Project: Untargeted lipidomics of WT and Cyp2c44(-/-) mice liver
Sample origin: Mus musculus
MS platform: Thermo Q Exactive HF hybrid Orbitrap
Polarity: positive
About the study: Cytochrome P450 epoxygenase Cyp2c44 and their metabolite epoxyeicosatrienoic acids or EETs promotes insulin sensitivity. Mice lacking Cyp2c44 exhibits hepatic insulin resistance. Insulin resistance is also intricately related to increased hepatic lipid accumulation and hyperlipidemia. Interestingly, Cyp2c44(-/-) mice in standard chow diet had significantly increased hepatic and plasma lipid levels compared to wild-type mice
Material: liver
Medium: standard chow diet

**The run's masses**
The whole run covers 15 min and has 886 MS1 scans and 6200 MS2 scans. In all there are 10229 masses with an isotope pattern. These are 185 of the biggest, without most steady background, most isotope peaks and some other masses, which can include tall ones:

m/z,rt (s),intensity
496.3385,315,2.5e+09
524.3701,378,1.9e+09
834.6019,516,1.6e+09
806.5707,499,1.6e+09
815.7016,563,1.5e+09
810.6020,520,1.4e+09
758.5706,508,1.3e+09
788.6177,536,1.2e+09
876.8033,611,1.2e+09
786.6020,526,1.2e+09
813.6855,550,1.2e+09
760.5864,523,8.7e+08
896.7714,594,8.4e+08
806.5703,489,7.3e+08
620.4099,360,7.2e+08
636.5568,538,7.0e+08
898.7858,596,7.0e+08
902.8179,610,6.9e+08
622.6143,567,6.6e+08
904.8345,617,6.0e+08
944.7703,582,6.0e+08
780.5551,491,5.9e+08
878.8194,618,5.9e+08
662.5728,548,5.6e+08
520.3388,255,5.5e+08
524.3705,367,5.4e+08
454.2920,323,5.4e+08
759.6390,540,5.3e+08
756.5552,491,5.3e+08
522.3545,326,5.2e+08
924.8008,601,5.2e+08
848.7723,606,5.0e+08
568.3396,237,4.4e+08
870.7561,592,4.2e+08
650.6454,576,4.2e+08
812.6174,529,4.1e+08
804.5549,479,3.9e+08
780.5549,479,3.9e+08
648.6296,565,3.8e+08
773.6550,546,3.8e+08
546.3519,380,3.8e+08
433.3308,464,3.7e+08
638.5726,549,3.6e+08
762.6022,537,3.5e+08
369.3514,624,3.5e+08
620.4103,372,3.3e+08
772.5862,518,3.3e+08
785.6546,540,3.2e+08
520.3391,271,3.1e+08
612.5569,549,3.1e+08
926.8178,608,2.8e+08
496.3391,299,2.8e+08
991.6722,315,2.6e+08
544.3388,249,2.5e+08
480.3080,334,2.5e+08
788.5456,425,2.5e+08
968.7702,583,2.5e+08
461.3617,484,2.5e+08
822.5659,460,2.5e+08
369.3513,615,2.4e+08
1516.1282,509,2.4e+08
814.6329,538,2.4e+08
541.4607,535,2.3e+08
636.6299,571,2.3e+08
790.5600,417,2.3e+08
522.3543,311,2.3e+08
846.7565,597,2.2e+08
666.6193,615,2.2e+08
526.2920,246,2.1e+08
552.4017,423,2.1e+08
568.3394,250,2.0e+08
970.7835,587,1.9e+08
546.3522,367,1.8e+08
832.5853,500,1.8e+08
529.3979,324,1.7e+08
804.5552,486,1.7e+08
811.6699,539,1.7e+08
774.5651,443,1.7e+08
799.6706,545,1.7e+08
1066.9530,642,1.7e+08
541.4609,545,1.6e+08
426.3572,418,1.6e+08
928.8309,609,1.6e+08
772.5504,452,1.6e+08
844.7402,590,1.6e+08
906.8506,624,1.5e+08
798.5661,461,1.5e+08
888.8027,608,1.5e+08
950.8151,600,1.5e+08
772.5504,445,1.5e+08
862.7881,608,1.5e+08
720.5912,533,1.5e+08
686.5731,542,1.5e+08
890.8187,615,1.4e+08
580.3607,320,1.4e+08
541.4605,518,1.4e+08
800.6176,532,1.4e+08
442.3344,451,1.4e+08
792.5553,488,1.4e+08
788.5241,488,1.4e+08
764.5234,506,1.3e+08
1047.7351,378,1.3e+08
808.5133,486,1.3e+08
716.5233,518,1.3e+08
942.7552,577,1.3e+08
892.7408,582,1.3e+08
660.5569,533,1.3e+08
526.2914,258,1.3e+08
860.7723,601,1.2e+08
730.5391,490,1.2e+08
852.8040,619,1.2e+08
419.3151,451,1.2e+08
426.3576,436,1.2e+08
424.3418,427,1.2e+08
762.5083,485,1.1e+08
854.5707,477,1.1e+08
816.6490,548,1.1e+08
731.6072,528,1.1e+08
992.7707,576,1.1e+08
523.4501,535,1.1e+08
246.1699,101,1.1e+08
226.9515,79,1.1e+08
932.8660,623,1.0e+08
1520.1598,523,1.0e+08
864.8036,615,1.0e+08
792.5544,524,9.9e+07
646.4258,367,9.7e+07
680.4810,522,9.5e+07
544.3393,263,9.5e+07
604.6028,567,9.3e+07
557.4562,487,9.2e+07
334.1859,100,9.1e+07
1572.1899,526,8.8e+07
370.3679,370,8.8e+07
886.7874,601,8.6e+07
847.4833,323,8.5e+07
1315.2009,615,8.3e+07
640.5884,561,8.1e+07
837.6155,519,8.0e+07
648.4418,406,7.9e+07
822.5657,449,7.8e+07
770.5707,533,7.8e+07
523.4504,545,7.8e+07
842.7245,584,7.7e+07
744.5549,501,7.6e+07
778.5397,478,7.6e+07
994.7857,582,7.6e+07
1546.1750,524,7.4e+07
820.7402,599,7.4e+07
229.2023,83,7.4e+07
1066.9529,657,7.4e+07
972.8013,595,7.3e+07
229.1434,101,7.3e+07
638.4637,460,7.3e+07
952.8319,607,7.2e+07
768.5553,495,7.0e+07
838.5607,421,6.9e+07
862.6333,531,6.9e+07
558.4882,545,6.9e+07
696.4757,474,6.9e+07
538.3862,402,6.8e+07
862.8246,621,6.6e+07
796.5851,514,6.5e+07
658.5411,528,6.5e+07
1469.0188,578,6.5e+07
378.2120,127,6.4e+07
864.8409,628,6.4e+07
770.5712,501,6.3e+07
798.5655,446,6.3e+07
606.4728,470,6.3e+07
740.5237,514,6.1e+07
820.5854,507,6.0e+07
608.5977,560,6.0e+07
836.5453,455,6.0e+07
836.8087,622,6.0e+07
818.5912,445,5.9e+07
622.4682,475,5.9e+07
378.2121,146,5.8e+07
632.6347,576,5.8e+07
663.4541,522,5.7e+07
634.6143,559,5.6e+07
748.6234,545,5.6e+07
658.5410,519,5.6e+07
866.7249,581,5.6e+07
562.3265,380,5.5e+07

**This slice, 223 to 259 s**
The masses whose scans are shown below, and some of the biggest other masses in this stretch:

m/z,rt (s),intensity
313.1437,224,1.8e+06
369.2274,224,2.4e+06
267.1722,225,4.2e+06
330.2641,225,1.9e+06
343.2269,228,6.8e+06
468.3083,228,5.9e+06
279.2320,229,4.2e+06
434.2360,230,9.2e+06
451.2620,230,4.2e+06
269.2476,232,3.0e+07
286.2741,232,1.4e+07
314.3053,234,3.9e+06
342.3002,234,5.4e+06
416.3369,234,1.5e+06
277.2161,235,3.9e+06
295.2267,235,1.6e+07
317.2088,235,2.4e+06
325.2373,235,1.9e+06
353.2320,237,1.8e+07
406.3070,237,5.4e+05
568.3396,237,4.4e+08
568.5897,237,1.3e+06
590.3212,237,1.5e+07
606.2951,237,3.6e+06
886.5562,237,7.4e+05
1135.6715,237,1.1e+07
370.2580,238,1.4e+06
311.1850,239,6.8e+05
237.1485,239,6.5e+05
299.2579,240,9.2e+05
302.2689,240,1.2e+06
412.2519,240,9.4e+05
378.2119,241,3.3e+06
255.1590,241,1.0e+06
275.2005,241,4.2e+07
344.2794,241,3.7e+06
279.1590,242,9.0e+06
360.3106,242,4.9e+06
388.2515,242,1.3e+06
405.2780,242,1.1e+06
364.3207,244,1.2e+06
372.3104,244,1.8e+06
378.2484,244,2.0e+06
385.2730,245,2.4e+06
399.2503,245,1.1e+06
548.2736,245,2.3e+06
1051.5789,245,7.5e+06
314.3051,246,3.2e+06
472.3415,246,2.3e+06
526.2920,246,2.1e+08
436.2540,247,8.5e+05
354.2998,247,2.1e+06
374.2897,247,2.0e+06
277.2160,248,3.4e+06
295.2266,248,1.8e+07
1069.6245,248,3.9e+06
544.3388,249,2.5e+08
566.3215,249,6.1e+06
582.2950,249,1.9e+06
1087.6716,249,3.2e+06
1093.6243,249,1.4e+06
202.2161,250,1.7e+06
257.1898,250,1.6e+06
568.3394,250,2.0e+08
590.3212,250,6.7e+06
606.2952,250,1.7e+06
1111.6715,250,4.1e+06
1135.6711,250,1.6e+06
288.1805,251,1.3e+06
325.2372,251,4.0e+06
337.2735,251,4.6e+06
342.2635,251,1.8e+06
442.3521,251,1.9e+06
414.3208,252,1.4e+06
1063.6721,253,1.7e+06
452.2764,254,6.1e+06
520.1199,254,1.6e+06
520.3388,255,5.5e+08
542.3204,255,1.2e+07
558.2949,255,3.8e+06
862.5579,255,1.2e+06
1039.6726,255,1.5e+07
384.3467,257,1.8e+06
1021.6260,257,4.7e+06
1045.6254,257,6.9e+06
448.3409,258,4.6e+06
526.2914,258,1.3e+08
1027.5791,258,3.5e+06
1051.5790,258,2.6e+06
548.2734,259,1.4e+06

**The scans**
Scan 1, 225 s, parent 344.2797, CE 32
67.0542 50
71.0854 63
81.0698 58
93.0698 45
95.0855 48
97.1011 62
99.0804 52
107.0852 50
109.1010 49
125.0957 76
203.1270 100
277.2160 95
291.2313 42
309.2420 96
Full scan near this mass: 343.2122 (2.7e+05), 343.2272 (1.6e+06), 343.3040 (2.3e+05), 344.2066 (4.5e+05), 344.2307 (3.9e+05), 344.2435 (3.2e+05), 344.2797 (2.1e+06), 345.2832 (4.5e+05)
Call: Assigned product ions: 309.2420 C19H33O3+, 203.1270 C10H19O4+. The ion is C19H38NO4+.

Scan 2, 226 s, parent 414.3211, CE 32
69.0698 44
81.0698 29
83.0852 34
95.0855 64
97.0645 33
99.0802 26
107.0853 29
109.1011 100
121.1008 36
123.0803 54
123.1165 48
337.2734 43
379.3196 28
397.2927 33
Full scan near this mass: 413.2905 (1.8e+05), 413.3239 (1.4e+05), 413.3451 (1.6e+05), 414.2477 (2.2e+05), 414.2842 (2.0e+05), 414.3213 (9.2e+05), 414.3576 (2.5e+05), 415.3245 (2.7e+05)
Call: Peaks explained: 109.1011 C8H13+, 95.0855 C7H11+. Best ion formula, uncertain: C23H44NO5+.

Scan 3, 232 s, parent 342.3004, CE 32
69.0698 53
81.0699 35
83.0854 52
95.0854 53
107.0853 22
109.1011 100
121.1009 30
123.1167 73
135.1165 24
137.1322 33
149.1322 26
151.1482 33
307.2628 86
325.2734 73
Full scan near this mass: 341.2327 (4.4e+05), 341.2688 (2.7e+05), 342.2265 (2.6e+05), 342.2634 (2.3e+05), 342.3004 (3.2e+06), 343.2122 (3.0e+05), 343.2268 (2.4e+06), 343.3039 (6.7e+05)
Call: Peaks explained: 325.2734 C20H37O3+, 307.2628 C20H35O2+, 109.1011 C8H13+. Likely formula C20H36O3 ([M+NH4]+, ion C20H40NO3+).

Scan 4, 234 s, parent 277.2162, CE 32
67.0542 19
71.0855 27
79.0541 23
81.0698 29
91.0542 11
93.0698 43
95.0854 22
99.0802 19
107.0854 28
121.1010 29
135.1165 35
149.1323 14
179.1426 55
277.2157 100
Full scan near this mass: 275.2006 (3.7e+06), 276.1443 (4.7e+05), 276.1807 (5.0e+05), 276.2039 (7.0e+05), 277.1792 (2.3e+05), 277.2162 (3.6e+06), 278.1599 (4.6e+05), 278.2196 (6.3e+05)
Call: Assigned product ions: 179.1426 C12H19O+, 135.1165 C10H15+, 107.0854 C8H11+, 93.0698 C7H9+, 81.0698 C6H9+, 71.0855 C5H11+. The ion is C18H29O2+.

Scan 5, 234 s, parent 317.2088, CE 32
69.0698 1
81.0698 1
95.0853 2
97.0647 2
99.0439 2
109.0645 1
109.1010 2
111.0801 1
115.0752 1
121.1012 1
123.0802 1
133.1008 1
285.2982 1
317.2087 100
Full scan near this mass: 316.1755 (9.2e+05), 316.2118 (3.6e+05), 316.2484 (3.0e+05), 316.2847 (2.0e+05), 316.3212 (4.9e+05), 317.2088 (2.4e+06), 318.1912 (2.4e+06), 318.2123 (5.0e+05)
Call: By mass alone: 133.1008 C10H13+, 109.1010 C8H13+, 95.0853 C7H11+, 81.0698 C6H9+, 69.0698 C5H9+.

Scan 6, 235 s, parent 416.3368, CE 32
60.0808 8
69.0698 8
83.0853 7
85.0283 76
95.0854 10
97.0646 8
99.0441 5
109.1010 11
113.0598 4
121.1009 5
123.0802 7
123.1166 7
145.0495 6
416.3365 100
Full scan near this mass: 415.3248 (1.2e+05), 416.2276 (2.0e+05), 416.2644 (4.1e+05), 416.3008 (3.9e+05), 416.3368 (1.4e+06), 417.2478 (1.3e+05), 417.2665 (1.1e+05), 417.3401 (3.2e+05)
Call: Level 3: CAR 16:0;O | C23H45NO5 | [M+H]+. Only the carbons, unsaturation and extra oxygens of the chain are known.

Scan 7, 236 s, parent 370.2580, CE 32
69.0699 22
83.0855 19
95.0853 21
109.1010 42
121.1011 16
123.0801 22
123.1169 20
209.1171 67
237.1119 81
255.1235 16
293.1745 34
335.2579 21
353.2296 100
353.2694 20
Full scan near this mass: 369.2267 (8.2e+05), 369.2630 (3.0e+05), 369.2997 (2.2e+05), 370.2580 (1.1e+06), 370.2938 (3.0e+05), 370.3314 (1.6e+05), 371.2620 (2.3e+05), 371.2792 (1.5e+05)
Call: Best ion formula, uncertain: C20H36NO5+. Another ion of the same compound would help confirm this.

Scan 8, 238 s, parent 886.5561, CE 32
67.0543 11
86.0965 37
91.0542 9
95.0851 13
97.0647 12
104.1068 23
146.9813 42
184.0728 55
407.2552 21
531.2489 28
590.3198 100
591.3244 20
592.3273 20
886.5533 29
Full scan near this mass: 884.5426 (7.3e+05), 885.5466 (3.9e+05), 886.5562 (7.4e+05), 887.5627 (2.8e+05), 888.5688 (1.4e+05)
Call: By mass alone: 104.1068 C5H14NO+, 95.0851 C7H11+, 91.0542 C7H7+, 86.0965 C5H12N+, 67.0543 C5H7+. Often a marker: 104.1068 (choline); isomers are possible.

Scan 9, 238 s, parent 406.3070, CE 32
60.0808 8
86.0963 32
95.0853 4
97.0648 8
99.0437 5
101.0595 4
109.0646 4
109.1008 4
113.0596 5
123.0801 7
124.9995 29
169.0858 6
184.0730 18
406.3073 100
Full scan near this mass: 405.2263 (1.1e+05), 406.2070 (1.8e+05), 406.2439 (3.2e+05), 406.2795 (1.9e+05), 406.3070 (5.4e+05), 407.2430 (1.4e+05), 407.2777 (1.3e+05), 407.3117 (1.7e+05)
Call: Fragment formulas: 184.0730 C5H15NO4P+, 124.9995 C2H6O4P+, 109.0646 C7H9O+, 97.0648 C6H9O+, 86.0963 C5H12N+, 60.0808 C3H10N+. Best ion formula, uncertain: C21H45NO4P+. The spectrum may be mixed.

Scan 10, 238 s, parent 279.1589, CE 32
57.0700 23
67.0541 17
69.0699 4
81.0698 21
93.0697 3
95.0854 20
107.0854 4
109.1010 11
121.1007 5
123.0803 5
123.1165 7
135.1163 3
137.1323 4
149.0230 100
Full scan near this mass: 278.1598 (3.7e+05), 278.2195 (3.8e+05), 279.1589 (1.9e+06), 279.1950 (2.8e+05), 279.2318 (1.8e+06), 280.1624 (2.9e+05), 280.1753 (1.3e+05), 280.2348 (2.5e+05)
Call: Assigned ions: 149.0230 C8H5O3+, 81.0698 C6H9+. Formula C16H22O4, ion [M+H]+. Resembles Dibutyl phthalate (CCCCOC(=O)c1ccccc1C(=O)OCCCC) but not peak for peak; possibly an isomer.

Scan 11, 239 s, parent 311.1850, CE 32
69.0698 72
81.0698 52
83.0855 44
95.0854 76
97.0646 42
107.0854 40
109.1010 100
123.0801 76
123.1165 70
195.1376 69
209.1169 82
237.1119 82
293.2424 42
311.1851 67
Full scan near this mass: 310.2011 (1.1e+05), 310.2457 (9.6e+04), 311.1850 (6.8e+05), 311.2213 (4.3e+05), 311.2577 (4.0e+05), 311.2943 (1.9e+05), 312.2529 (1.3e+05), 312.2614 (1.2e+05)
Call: Fragment formulas: 237.1119 C13H17O4+, 209.1169 C12H17O3+, 109.1010 C8H13+. Best ion formula, uncertain: C17H27O5+. The spectrum may be mixed.

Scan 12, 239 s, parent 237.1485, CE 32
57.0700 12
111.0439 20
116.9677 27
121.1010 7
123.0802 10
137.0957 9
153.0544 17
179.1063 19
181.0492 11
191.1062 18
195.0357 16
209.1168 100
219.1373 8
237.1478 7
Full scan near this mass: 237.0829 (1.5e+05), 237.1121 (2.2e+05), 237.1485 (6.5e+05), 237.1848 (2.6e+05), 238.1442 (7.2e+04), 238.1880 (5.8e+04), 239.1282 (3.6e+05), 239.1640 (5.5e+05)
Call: Assigned ions: 209.1168 C12H17O3+, 179.1063 C11H15O2+, 111.0439 C6H7O2+. Likely formula C14H20O3 ([M+H]+, ion C14H21O3+).
Chance of each structure for C14H20O3 [M+H]+:
0.11 CC(=O)C=C(C)C12OOC(C=C1C)CC2(C)C
0.89 none of these

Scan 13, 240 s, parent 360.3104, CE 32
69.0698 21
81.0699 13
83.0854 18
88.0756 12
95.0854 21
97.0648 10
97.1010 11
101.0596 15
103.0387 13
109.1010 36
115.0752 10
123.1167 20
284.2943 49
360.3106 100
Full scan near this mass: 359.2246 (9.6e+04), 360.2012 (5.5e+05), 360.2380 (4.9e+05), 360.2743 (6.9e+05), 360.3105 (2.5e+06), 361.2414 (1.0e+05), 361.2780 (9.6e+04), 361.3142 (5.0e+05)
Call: The ion is C20H42NO4+. Another ion of the same compound would help confirm this.

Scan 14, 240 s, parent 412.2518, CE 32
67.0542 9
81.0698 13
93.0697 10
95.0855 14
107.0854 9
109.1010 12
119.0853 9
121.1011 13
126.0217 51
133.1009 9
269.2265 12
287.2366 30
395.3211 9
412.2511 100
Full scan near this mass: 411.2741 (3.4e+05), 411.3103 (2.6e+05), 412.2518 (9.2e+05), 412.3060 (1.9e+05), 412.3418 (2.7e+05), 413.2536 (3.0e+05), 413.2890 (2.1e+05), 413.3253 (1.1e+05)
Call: Fragment formulas: 287.2366 C20H31O+, 269.2265 C20H29+, 126.0217 C2H8NO3S+, 109.1010 C8H13+, 95.0855 C7H11+, 81.0698 C6H9+. Lipid FA 20:4 amide of taurine (C22H37NO4S, [M+H]+), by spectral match.

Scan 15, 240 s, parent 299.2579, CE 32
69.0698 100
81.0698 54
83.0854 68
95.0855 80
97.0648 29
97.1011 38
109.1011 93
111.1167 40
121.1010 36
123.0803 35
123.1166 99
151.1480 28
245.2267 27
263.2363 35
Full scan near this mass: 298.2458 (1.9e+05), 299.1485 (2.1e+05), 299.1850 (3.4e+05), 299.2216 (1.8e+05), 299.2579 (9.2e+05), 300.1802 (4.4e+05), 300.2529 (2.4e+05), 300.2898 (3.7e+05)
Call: Fragment formulas: 111.1167 C8H15+, 109.1011 C8H13+, 95.0855 C7H11+, 83.0854 C6H11+, 81.0698 C6H9+, 69.0698 C5H9+. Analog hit: FA 16:1 | [M+H]+ | delta +44.0262 | +C2H4O. So [M+H]+ of C18H34O3. Treat the relationship as a lead only.

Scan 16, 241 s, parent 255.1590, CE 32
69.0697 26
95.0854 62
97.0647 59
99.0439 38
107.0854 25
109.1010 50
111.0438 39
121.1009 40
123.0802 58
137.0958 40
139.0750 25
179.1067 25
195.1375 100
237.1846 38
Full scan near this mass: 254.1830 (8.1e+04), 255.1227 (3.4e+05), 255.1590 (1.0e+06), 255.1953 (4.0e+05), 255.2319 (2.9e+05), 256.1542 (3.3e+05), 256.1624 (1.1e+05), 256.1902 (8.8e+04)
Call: The ion is C14H23O4+. Another ion of the same compound would help confirm this.

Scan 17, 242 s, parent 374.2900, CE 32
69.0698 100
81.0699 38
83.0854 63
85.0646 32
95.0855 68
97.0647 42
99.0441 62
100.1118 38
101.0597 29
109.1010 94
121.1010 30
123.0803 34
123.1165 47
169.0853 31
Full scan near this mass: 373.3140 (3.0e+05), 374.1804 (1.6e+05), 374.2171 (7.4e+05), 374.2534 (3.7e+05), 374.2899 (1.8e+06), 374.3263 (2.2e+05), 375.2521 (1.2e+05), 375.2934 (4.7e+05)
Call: Fragment formulas: 109.1010 C8H13+, 95.0855 C7H11+, 83.0854 C6H11+, 69.0698 C5H9+. The ion is C20H40NO5+.

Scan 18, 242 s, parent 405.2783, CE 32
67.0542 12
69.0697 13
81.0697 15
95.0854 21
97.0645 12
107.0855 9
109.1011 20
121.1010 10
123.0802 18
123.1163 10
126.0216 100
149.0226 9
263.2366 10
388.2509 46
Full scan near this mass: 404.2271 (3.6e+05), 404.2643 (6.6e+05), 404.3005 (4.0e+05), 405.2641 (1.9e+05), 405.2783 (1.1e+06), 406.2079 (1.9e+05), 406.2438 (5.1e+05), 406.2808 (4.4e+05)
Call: Fragment formulas: 388.2509 C20H38NO4S+, 126.0216 C2H8NO3S+, 109.1011 C8H13+, 95.0854 C7H11+. Tentatively the lipid FA 18:2 amide of taurine (C20H37NO4S, [M+NH4]+).

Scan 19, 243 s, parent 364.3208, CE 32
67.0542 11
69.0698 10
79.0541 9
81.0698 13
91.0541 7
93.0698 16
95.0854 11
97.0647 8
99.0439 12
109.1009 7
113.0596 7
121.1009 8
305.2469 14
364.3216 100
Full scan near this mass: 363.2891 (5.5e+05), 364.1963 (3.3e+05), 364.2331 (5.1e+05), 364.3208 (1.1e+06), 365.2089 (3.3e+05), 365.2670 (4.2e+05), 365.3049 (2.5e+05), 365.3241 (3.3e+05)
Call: Assigned ions: 305.2469 C20H33O2+, 93.0698 C7H9+, 81.0698 C6H9+. Likely formula C23H42NO2 ([M]+, ion C23H42NO2+). Class: Organonitrogen compounds.

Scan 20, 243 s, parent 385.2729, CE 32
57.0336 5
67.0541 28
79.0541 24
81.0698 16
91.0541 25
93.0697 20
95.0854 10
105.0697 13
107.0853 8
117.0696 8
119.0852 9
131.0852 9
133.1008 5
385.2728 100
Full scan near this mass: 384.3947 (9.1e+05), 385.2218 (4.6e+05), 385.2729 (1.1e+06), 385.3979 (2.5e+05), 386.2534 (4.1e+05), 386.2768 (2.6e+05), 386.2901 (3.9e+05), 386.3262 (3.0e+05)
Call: Peaks explained: 91.0541 C7H7+, 67.0541 C5H7+. The ion is C25H37O3+.

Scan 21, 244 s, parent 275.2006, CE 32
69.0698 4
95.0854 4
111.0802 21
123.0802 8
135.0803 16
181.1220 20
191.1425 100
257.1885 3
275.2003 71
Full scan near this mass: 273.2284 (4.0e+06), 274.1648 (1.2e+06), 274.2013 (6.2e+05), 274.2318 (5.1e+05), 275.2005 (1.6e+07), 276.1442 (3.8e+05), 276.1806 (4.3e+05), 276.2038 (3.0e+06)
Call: Peaks explained: 191.1425 C13H19O+, 111.0802 C7H11O+. The ion is C18H27O2+.

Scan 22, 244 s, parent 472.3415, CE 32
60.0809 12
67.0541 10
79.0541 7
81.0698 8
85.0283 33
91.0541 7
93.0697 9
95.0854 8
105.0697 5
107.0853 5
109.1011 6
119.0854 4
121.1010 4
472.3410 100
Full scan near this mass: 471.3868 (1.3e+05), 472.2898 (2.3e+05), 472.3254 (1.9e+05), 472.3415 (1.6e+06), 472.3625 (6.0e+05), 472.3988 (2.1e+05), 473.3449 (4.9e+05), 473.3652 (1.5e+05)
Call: Peaks explained: 93.0697 C7H9+, 85.0283 C4H5O2+, 67.0541 C5H7+, 60.0809 C3H10N+. The ion is C29H46NO4+. Class: Fatty Acyls.

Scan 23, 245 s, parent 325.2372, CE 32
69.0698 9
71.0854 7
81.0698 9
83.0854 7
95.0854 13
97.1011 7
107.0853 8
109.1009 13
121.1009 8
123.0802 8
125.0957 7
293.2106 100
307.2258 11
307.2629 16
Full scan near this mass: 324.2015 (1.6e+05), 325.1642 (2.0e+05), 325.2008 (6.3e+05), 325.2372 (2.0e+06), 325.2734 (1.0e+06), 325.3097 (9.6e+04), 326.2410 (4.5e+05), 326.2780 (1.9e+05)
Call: Assigned ions: 307.2258 C19H31O3+, 293.2106 C18H29O3+, 109.1009 C8H13+, 95.0854 C7H11+, 81.0698 C6H9+, 69.0698 C5H9+. Likely formula C19H32O4 ([M+H]+, ion C19H33O4+). The spectrum may be mixed.

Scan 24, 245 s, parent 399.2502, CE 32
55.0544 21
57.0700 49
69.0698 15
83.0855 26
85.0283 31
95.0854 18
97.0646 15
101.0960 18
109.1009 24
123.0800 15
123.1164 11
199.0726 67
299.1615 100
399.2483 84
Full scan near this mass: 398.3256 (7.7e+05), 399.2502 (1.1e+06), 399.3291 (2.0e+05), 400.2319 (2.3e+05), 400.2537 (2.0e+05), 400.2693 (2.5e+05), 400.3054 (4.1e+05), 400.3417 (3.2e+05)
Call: Peaks explained: 299.1615 C12H28O6P+, 199.0726 C6H16O5P+, 109.1009 C8H13+, 85.0283 C4H5O2+, 83.0855 C6H11+, 57.0700 C4H9+. Likely Tri(butoxyethyl)phosphate, CCCCOCCOP(=O)(OCCOCCCC)OCCOCCCC (C18H39O7P, [M+H]+). The spectrum may be mixed.
Chance of each structure for C18H39O7P [M+H]+:
0.80 Tri(butoxyethyl)phosphate, CCCCOCCOP(=O)(OCCOCCCC)OCCOCCCC
0.20 none of these

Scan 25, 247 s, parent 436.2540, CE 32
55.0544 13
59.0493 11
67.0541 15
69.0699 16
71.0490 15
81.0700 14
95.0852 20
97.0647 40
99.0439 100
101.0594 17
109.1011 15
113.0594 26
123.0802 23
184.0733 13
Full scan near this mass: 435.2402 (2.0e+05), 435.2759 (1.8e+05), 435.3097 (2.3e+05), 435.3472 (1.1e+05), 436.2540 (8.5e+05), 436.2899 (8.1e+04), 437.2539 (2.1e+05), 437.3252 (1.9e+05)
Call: Fragment formulas: 113.0594 C6H9O2+, 99.0439 C5H7O2+, 97.0647 C6H9O+. Likely formula C20H34O9 ([M+NH4]+, ion C20H38NO9+).

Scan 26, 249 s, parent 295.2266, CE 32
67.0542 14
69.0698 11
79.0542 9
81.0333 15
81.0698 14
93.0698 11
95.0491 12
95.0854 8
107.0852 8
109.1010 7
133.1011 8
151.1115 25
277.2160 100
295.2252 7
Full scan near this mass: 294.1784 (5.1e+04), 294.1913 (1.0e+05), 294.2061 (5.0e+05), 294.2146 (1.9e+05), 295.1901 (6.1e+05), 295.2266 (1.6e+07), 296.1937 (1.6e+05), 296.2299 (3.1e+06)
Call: Assigned ions: 277.2160 C18H29O2+, 151.1115 C10H15O+, 95.0491 C6H7O+, 81.0698 C6H9+, 81.0333 C5H5O+, 67.0542 C5H7+. Tentatively the lipid FA 18:3;O (C18H30O3, [M+H]+).

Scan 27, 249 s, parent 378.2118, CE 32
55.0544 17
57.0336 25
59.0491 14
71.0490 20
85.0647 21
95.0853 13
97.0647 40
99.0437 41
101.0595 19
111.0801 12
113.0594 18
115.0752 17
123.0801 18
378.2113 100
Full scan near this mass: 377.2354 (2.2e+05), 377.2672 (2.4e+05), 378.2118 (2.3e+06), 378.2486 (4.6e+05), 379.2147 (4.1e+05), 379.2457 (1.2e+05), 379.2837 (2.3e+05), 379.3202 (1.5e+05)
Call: Fragments: 99.0437 C5H7O2+, 97.0647 C6H9O+, 85.0647 C5H9O+, 57.0336 C3H5O+. The ion is C17H32NO8+.
Chance of each structure for C17H28O8 [M+NH4]+:
0.12 C(OCC(COCC1CO1)(COCC1CO1)COCC1CO1)C1CO1
0.88 none of these

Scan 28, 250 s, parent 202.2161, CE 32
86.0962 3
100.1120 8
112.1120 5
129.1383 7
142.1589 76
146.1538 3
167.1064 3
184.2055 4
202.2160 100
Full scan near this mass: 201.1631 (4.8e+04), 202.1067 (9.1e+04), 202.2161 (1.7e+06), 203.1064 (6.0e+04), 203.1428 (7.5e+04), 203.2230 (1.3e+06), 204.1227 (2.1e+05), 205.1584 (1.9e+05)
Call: Peaks explained: 184.2055 C12H26N+, 142.1589 C9H20N+, 100.1120 C6H14N+. Likely formula C12H27NO ([M+H]+, ion C12H28NO+). Class: Organonitrogen compounds.
Chance of each structure for C12H27NO [M+H]+:
0.16 4-(dibutylamino)butan-2-ol, CCCCN(CCCC)CCC(C)O (in silico)
0.84 none of these

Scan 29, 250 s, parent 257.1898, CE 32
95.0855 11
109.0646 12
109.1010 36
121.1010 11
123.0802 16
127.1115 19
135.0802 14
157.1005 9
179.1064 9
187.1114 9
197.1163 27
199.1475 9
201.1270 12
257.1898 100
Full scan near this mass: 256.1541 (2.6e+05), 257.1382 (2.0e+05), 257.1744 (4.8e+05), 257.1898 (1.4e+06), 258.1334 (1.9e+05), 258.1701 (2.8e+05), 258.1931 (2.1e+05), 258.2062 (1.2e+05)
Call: Precursor loses C4H8 to 201.1270. By mass alone: 157.1005 C12H13+, 109.1010 C8H13+, 95.0855 C7H11+.

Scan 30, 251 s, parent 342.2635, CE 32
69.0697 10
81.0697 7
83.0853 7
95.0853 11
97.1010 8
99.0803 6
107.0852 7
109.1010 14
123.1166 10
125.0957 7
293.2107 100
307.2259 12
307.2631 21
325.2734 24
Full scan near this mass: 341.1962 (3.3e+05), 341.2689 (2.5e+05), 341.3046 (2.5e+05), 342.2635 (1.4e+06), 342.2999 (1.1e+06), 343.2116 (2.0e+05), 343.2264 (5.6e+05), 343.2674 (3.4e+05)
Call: Appears at about the same time as scan 23, and the two masses fit one molecule, C19H32O4, as [M+H]+ there and [M+NH4]+ here. So this ion is probably C19H36NO4+.

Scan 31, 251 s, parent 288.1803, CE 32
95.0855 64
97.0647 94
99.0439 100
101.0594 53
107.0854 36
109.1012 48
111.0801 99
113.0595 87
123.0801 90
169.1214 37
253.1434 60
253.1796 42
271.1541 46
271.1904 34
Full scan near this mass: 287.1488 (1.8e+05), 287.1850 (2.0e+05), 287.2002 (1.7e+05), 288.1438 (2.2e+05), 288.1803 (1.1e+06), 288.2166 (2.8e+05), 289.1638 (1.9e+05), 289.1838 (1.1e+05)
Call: Peaks explained: 111.0801 C7H11O+, 99.0439 C5H7O2+. Best ion formula, uncertain: C14H26NO5+.

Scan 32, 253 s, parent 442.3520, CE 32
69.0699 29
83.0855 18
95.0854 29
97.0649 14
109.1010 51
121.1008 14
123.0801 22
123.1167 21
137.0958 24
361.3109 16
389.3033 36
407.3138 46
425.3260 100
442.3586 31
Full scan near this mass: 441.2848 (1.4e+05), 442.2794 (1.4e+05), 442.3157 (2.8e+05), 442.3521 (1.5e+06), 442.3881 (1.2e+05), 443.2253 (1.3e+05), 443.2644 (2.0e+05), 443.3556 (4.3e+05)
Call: Assigned ions: 425.3260 C25H45O5+, 407.3138 C25H43O4+, 389.3033 C25H41O3+, 109.1010 C8H13+, 95.0854 C7H11+, 69.0699 C5H9+. Likely formula C25H44O5 ([M+NH4]+, ion C25H48NO5+).

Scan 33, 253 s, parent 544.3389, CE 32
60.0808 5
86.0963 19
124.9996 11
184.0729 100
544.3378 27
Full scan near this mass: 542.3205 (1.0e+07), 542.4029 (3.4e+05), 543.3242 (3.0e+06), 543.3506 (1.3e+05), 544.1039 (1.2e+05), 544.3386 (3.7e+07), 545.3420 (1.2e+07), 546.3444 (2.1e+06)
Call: Peaks explained: 184.0729 C5H15NO4P+, 124.9996 C2H6O4P+, 86.0963 C5H12N+, 60.0808 C3H10N+. lysophosphatidylcholine; LPC 20:4; C28H50NO7P; [M+H]+. Double-bond position and branching are not determined.

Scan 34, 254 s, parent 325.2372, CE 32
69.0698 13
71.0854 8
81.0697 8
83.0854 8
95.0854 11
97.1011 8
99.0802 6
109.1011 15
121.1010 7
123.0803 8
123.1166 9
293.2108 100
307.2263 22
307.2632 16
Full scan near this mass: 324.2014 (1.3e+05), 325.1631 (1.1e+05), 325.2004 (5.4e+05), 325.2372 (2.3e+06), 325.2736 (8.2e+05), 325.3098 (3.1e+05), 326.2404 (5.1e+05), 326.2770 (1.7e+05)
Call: Peaks explained: 307.2263 C19H31O3+, 293.2108 C18H29O3+. Likely formula C19H32O4 ([M+H]+, ion C19H33O4+).

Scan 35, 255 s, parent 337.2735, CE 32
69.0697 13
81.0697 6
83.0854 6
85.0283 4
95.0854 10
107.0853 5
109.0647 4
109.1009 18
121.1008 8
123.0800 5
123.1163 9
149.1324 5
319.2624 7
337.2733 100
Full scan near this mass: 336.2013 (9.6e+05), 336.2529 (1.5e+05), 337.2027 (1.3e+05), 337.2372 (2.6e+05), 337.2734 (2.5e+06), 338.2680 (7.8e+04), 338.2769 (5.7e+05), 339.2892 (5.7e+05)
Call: Fragment formulas: 109.1009 C8H13+, 95.0854 C7H11+, 83.0854 C6H11+, 69.0697 C5H9+. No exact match. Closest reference: MG 16:1 ([M+H-H2O]+ 311.2581), shifted by +26.0157 (+C2H2). That gives C21H37O3+. The formula is firmer than the structure.

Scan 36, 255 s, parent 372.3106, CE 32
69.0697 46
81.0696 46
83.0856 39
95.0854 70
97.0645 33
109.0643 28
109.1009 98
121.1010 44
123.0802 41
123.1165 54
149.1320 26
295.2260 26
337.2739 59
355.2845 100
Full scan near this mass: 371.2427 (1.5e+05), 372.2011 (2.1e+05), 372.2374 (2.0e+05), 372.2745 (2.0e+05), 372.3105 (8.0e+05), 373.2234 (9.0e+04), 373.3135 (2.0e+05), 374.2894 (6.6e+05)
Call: Fragments: 355.2845 C21H39O4+, 337.2739 C21H37O3+, 109.1009 C8H13+, 95.0854 C7H11+. The ion is C21H42NO4+.

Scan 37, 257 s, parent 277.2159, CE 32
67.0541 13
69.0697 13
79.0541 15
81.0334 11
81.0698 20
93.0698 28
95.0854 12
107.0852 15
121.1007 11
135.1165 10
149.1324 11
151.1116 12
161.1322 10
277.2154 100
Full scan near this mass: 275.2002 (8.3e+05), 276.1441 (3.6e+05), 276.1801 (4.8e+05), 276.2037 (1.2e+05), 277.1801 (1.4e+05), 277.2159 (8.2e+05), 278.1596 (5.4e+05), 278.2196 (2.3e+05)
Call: Appears at about the same time as scan 26, and the two masses fit one molecule, C18H30O3, as [M+H]+ there and [M+H-H2O]+ here. That would make the ion C18H29O2+.

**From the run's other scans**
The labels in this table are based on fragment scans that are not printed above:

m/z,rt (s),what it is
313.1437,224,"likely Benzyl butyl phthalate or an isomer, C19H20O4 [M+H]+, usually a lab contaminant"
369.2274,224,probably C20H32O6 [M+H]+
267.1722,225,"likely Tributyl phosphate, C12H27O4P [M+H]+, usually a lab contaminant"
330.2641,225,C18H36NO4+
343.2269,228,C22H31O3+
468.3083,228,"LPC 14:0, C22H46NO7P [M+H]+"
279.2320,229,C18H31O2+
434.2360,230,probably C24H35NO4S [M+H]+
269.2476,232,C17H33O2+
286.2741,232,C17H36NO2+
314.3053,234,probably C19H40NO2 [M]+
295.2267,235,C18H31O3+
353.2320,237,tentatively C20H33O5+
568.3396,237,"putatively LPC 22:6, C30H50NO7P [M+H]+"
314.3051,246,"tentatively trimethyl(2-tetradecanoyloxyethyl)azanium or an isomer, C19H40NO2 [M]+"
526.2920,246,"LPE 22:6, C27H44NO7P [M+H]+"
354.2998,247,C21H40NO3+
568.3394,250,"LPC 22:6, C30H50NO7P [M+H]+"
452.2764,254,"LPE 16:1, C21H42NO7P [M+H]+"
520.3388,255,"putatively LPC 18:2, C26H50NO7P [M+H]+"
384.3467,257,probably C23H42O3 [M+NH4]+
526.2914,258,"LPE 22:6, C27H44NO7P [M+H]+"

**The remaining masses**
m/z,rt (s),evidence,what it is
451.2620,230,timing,probably [M+NH4]+ of the molecule that gives 434.2360 (C24H35NO4S)
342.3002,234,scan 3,probably C20H36O3 [M+NH4]+
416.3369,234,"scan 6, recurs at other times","CAR 16:0;O, C23H45NO5 [M+H]+ (perhaps background, or a peak's tail)"
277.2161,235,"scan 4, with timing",probably [M+H-H2O]+ of the molecule that gives 295.2267 (C18H30O3)
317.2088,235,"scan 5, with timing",probably [M+Na]+ of the molecule that gives 295.2267 (C18H30O3)
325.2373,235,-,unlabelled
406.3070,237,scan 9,tentatively C21H45NO4P+ (the spectrum may be mixed)
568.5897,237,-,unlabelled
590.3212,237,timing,probably [M+Na]+ of the molecule that gives 568.3396 (putatively LPC 22:6)
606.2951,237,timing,probably [M+K]+ of the molecule that gives 568.3396 (putatively LPC 22:6)
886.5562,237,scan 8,unlabelled
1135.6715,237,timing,probably [2M+H]+ of the molecule that gives 568.3396 (putatively LPC 22:6)
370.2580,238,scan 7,tentatively C20H36NO5+
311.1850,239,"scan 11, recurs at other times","tentatively C17H27O5+ (the spectrum may be mixed) (perhaps background, or a peak's tail)"
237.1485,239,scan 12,probably C14H20O3 [M+H]+
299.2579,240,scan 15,probably C18H34O3 [M+H]+
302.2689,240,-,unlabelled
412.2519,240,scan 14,"putatively FA 20:4 amide of taurine, C22H37NO4S [M+H]+"
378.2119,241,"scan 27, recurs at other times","C17H32NO8+ (perhaps background, or a peak's tail)"
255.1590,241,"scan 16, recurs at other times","probably C14H23O4+ (perhaps background, or a peak's tail)"
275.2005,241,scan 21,C18H27O2+
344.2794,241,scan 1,C19H38NO4+
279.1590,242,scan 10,"tentatively Dibutyl phthalate or an isomer, C16H22O4 [M+H]+, usually a lab contaminant"
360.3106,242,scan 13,probably C20H42NO4+
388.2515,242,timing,probably [M+H]+ of the molecule that gives 405.2780 (tentatively FA 18:2 amide of taurine)
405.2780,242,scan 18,"tentatively FA 18:2 amide of taurine, C20H37NO4S [M+NH4]+"
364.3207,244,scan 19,probably C23H42NO2 [M]+
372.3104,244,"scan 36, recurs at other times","C21H42NO4+ (perhaps background, or a peak's tail)"
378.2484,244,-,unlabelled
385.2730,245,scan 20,C25H37O3+
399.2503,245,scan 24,"likely Tri(butoxyethyl)phosphate, C18H39O7P [M+H]+ (the spectrum may be mixed), usually a lab contaminant"
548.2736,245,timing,probably [M+Na]+ of the molecule that gives 526.2920 (LPE 22:6)
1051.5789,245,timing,probably [2M+H]+ of the molecule that gives 526.2920 (LPE 22:6)
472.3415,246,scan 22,C29H46NO4+
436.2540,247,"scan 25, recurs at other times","probably C20H34O9 [M+NH4]+ (perhaps background, or a peak's tail)"
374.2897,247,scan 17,C20H40NO5+
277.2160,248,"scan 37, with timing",probably [M+H-H2O]+ of the molecule that gives 295.2266 (tentatively FA 18:3;O)
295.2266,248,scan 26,"tentatively FA 18:3;O, C18H30O3 [M+H]+"
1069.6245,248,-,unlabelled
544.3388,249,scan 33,"LPC 20:4, C28H50NO7P [M+H]+"
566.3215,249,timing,probably [M+Na]+ of the molecule that gives 544.3388 (LPC 20:4)
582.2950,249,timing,probably [M+K]+ of the molecule that gives 544.3388 (LPC 20:4)
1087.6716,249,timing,probably [2M+H]+ of the molecule that gives 544.3388 (LPC 20:4)
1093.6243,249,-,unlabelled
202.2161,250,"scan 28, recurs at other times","probably C12H27NO [M+H]+ (perhaps background, or a peak's tail)"
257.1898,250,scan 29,unlabelled
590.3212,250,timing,probably [M+Na]+ of the molecule that gives 568.3394 (LPC 22:6)
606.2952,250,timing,probably [M+K]+ of the molecule that gives 568.3394 (LPC 22:6)
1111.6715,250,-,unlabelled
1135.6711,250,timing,probably [2M+H]+ of the molecule that gives 568.3394 (LPC 22:6)
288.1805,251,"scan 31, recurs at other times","tentatively C14H26NO5+ (perhaps background, or a peak's tail)"
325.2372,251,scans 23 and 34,probably C19H32O4 [M+H]+ (the spectrum may be mixed)
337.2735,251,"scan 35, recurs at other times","C21H37O3+ (perhaps background, or a peak's tail)"
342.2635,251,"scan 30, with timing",probably [M+NH4]+ of the molecule that gives 325.2372 (C19H32O4)
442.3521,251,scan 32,probably C25H44O5 [M+NH4]+
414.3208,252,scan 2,tentatively C23H44NO5+
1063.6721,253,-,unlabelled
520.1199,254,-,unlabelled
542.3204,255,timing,probably [M+Na]+ of the molecule that gives 520.3388 (putatively LPC 18:2)
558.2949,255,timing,probably [M+K]+ of the molecule that gives 520.3388 (putatively LPC 18:2)
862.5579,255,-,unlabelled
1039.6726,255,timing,probably [2M+H]+ of the molecule that gives 520.3388 (putatively LPC 18:2)
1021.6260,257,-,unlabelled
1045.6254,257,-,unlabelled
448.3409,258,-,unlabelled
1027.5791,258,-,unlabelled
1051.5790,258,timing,probably [2M+H]+ of the molecule that gives 526.2914 (LPE 22:6)
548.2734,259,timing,probably [M+Na]+ of the molecule that gives 526.2914 (LPE 22:6)

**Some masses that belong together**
- At 230 s, 2 masses probably come from one molecule, C24H35NO4S: 434.2360 [M+H]+ and 451.2620 [M+NH4]+.
- At 235 s, 3 masses probably come from one molecule, C18H30O3: 295.2267 [M+H]+, 317.2088 [M+Na]+ and 277.2161 [M+H-H2O]+.
- At 237 s, 4 masses probably come from one molecule, putatively LPC 22:6 (C30H50NO7P): 568.3396 [M+H]+, 590.3212 [M+Na]+, 606.2951 [M+K]+ and 1135.6715 [2M+H]+.
- At 242 s, 2 masses probably come from one molecule, tentatively FA 18:2 amide of taurine (C20H37NO4S): 405.2780 [M+NH4]+ and 388.2515 [M+H]+.
- At 246 s, 3 masses probably come from one molecule, LPE 22:6 (C27H44NO7P): 526.2920 [M+H]+, 548.2736 [M+Na]+ and 1051.5789 [2M+H]+.
- At 248 s, 2 masses probably come from one molecule, tentatively FA 18:3;O (C18H30O3): 295.2266 [M+H]+ and 277.2160 [M+H-H2O]+.
- At 249 s, 4 masses probably come from one molecule, LPC 20:4 (C28H50NO7P): 544.3388 [M+H]+, 566.3215 [M+Na]+, 582.2950 [M+K]+ and 1087.6716 [2M+H]+.
- At 250 s, 4 masses probably come from one molecule, LPC 22:6 (C30H50NO7P): 568.3394 [M+H]+, 590.3212 [M+Na]+, 606.2952 [M+K]+ and 1135.6711 [2M+H]+.
- At 251 s, 2 masses probably come from one molecule, C19H32O4: 325.2372 [M+H]+ and 342.2635 [M+NH4]+.
- At 255 s, 4 masses probably come from one molecule, putatively LPC 18:2 (C26H50NO7P): 520.3388 [M+H]+, 542.3204 [M+Na]+, 558.2949 [M+K]+ and 1039.6726 [2M+H]+.
- At 258 s, 3 masses probably come from one molecule, LPE 22:6 (C27H44NO7P): 526.2914 [M+H]+, 548.2734 [M+Na]+ and 1051.5790 [2M+H]+.